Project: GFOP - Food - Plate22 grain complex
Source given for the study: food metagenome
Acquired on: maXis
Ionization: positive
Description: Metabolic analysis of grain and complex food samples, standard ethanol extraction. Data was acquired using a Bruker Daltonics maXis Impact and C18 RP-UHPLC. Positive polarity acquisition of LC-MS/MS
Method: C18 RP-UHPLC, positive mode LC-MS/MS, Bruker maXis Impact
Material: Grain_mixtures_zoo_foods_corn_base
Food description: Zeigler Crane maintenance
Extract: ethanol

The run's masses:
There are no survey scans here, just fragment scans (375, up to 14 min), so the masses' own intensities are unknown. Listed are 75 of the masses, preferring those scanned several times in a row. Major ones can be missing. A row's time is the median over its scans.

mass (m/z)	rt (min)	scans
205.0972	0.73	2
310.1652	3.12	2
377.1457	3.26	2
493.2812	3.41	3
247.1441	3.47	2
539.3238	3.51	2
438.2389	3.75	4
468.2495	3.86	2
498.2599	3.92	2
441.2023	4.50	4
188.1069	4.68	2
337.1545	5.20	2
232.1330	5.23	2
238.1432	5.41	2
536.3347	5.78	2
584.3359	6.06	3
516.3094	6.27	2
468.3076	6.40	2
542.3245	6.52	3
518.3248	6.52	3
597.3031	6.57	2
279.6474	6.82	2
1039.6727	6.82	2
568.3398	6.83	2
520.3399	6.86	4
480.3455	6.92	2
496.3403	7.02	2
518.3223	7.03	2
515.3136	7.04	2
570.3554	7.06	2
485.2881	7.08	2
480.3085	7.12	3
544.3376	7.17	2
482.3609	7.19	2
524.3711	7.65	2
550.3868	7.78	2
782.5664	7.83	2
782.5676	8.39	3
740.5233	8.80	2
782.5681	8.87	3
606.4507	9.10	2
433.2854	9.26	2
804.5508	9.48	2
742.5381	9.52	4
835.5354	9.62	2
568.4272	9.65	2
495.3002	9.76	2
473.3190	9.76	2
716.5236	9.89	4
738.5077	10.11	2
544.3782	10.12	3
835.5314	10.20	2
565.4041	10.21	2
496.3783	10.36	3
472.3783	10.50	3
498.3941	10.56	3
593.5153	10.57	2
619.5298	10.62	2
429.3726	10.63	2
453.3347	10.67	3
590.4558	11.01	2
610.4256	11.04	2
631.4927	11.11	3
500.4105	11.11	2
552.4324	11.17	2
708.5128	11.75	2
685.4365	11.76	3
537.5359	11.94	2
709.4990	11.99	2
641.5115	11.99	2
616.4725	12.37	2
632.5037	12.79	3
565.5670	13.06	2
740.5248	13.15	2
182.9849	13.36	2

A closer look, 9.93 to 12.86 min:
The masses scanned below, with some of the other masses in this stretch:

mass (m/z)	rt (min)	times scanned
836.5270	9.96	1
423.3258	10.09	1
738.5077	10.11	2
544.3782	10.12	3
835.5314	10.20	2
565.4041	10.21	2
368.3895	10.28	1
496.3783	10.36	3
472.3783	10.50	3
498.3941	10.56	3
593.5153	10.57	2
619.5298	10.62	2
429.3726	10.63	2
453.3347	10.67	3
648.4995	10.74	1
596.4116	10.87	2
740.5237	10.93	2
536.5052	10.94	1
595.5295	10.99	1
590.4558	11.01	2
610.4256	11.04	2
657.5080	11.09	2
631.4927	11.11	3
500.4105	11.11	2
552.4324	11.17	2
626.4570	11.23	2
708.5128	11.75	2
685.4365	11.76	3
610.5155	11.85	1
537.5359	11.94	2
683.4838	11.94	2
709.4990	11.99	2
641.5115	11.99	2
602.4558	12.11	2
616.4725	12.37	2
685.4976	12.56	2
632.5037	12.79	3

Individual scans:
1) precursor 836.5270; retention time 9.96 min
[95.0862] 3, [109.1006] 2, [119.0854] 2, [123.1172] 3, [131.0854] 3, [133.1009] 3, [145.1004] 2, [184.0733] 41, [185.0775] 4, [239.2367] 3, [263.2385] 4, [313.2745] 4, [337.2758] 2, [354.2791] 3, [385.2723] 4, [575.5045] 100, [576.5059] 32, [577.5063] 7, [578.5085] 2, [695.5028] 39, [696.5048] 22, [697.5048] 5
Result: Ion formula C49H75NO8P+; adduct and structure open. Class: Glycerophospholipids. This scan alone may not settle the call.
Peak assignments: 695.5028: C47H67O4+ | 575.5045: C37H67O4+ | 313.2745: C19H37O3+ | 184.0733: C5H15NO4P+

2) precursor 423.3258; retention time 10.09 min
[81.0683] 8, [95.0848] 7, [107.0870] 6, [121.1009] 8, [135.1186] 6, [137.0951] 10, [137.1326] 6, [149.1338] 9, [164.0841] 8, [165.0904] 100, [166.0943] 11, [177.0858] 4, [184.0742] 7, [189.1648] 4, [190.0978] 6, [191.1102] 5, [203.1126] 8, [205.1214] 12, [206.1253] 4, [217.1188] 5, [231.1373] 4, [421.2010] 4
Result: Fragments with one fitting formula: 137.1326 C10H17+, 121.1009 C9H13+.

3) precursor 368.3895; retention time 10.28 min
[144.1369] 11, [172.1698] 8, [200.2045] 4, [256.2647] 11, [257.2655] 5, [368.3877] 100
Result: Ion formula C24H50NO+; adduct and structure open. This scan alone may not settle the call.

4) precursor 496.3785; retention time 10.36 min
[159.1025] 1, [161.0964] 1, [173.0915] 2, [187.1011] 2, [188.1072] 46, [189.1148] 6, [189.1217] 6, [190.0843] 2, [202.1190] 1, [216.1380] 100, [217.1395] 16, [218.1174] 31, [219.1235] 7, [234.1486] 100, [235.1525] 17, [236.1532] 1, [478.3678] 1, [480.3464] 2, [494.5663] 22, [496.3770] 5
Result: C32H50NO3+; most likely C32H49NO3 as [M+H]+. No structure assigned. This scan alone may not settle the call.
Peak assignments: 496.3770: C32H50NO3+ precursor | 234.1486: C14H20NO2+ | 218.1174: C13H16NO2+ | 216.1380: C14H18NO+ | 188.1072: C12H14NO+

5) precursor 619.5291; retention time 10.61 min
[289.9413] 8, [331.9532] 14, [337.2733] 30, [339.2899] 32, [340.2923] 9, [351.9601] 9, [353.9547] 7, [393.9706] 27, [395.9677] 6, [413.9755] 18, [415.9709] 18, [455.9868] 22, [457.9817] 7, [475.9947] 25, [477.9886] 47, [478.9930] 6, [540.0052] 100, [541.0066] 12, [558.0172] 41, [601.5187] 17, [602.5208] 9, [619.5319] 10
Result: Best ion formula, uncertain: C39H71O5+. Much of the strong signal is not assigned to this ion.

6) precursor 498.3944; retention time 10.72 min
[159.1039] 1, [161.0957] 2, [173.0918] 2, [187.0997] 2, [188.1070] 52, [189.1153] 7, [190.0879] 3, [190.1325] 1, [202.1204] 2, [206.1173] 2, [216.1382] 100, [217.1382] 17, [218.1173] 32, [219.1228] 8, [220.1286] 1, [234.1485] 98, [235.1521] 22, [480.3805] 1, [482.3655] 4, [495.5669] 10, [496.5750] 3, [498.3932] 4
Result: Best ion formula, uncertain: C32H52NO3+.
Peak assignments: 498.3932: C32H52NO3+ precursor | 234.1485: C14H20NO2+ | 218.1173: C13H16NO2+ | 216.1382: C14H18NO+ | 188.1070: C12H14NO+

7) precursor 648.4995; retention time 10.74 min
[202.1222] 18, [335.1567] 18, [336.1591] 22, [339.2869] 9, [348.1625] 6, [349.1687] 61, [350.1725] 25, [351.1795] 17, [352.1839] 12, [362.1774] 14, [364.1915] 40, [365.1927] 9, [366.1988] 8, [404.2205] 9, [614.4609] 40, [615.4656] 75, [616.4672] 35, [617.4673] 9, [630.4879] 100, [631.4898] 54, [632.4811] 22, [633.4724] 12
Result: Best ion formula, uncertain: C42H66NO4+.
Peak assignments: 632.4811: C42H64O4+• | 630.4879: C42H64NO3+ loss of H2O | 615.4656: C41H61NO3+• | 364.1915: C23H26NO3+ | 349.1687: C22H23NO3+• | 336.1591: C21H22NO3+ | 202.1222: C13H16NO+

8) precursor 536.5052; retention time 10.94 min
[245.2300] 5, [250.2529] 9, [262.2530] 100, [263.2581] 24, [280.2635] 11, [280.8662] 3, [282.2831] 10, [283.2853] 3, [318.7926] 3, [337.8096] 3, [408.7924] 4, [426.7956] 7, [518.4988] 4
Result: Formula candidates: C34H66NO3+ 0.22.

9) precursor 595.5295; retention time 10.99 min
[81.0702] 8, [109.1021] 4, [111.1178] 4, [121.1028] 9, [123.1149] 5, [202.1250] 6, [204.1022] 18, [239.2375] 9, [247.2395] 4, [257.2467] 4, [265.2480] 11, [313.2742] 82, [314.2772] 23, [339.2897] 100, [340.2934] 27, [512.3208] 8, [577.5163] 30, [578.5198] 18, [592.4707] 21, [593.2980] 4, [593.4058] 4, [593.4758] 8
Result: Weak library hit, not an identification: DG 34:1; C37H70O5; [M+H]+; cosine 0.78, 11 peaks. Formula candidates: C37H71O5+ 0.85. Top candidate: [M+H]+ of C37H70O5. Assuming C37H71O5+: assigned product ions: 339.2897 C21H39O3+, 313.2742 C19H37O3+, 239.2375 C16H31O+, 111.1178 C8H15+, 109.1021 C8H13+, 81.0702 C6H9+.

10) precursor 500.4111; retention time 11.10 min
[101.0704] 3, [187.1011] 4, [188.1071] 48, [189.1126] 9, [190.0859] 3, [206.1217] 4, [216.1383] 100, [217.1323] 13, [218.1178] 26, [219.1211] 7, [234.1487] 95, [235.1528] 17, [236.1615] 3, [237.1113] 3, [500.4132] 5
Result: Best ion formula, uncertain: C32H54NO3+.
Peak assignments: 500.4132: C32H54NO3+ precursor | 234.1487: C14H20NO2+ | 218.1178: C13H16NO2+ | 216.1383: C14H18NO+ | 188.1071: C12H14NO+

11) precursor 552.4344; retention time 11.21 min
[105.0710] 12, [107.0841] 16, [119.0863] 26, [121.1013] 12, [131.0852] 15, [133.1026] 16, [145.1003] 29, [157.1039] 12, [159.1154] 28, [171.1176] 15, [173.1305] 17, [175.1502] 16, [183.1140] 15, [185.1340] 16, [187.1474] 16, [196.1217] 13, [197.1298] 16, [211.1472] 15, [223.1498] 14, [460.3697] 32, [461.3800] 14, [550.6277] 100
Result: Fragments with one fitting formula: 131.0852 C10H11+, 121.1013 C9H13+.

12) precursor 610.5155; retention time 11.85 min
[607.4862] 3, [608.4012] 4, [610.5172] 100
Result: Ion formula C38H69NNaO3+; adduct and structure open. This ion alone may not settle the call.

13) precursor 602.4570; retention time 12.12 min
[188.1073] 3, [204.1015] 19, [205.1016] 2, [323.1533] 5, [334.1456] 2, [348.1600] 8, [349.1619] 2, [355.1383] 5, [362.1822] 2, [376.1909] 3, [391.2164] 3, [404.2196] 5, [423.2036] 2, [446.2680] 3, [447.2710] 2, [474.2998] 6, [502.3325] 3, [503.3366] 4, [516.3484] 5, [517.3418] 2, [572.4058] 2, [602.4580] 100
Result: Formula candidates: C40H60NO3+ 0.40.

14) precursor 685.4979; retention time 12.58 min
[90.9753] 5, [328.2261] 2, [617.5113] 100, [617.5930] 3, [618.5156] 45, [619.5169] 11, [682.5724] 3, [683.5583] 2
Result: Formula candidates: C35H70N2NaO9+ 0.21.

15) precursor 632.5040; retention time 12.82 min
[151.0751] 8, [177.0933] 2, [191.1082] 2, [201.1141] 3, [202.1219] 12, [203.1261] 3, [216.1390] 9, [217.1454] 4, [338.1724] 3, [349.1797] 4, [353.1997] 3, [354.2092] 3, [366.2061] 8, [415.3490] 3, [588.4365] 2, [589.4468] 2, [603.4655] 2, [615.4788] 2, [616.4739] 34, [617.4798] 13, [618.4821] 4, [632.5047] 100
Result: Formula candidates: C42H66NO3+ 0.77. Assuming C42H66NO3+: fragment formulas: 616.4739 C41H62NO3+, 615.4788 C42H63O3+, 366.2061 C23H28NO3+, 349.1797 C23H25O3+, 216.1390 C14H18NO+, 202.1219 C13H16NO+, 151.0751 C9H11O2+.

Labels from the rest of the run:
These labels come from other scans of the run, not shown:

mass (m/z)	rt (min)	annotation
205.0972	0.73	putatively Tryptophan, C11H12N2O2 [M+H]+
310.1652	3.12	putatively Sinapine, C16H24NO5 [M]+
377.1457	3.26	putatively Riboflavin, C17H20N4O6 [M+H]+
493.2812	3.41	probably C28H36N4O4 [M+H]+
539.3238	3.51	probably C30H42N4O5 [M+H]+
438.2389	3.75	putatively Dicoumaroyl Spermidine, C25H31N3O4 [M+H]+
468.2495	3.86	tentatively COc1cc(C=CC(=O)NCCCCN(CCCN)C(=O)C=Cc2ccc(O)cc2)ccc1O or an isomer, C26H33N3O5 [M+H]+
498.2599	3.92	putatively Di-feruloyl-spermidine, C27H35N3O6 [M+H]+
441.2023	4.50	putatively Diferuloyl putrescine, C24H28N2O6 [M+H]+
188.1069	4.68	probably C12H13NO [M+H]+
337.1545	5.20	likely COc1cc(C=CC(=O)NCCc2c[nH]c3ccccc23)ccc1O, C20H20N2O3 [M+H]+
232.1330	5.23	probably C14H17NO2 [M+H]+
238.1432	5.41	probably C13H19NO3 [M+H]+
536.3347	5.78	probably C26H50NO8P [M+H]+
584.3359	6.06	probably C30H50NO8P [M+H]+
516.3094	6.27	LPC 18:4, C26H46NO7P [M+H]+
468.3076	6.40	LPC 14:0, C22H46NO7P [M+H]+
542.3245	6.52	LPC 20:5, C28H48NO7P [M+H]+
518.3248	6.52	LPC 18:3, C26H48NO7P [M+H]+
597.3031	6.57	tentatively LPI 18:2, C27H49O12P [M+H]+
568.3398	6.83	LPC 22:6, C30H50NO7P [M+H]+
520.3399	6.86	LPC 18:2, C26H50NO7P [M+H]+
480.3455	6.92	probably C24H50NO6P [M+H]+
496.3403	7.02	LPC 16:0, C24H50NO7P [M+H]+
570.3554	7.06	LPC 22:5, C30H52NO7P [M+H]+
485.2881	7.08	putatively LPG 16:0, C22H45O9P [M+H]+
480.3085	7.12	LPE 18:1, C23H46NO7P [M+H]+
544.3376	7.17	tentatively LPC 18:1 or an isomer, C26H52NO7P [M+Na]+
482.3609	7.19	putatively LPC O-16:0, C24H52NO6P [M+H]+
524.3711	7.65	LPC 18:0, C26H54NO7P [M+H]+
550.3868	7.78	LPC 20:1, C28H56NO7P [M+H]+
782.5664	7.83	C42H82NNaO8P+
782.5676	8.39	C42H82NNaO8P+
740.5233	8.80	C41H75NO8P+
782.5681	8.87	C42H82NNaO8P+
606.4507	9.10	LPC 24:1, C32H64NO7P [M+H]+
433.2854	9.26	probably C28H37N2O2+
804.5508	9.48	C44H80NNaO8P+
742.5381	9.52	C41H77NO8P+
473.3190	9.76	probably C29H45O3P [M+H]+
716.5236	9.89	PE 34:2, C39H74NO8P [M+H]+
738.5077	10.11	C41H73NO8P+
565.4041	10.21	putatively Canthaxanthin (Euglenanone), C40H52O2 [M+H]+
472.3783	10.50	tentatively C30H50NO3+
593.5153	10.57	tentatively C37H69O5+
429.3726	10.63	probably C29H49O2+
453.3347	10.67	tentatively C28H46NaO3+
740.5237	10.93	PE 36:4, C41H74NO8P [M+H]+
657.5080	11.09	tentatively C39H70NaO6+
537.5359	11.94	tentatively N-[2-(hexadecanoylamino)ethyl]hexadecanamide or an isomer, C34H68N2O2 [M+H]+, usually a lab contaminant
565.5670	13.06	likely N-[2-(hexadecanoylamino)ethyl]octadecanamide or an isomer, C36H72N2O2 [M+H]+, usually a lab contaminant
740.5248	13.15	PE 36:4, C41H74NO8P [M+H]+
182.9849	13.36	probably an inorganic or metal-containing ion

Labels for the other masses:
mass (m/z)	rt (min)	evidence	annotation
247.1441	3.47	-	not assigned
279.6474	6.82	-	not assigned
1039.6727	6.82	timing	probably [2M+H]+ of the molecule that gives 520.3399 (LPC 18:2)
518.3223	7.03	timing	probably [M+Na]+ of the molecule that gives 496.3403 (LPC 16:0)
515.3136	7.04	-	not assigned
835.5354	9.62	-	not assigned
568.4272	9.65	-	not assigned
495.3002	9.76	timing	probably [M+Na]+ of the molecule that gives 473.3190 (C29H45O3P)
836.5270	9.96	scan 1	probably C49H75NO8P+
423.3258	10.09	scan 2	not assigned
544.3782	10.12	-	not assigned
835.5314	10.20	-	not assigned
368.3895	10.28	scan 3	probably C24H50NO+
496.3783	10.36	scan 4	probably C32H49NO3 [M+H]+
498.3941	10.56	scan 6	tentatively C32H52NO3+
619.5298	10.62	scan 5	tentatively C39H71O5+ (the spectrum may be mixed)
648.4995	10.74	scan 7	tentatively C42H66NO4+
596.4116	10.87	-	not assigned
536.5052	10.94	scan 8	not assigned
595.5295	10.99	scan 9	not assigned
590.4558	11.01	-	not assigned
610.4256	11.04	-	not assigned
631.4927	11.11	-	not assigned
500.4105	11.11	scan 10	tentatively C32H54NO3+
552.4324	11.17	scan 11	not assigned
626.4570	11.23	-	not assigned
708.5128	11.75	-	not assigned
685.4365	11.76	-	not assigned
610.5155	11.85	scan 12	probably C38H69NNaO3+
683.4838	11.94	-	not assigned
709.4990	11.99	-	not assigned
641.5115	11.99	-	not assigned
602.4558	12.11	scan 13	not assigned
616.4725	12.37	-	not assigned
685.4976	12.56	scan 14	not assigned
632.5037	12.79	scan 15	not assigned

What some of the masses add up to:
- At 6.86 min, 2 masses probably come from one molecule, LPC 18:2 (C26H50NO7P): 520.3399 [M+H]+ and 1039.6727 [2M+H]+.
- At 7.02 min, 2 masses probably come from one molecule, LPC 16:0 (C24H50NO7P): 496.3403 [M+H]+ and 518.3223 [M+Na]+.
- At 9.76 min, 2 masses probably come from one molecule, C29H45O3P: 473.3190 [M+H]+ and 495.3002 [M+Na]+.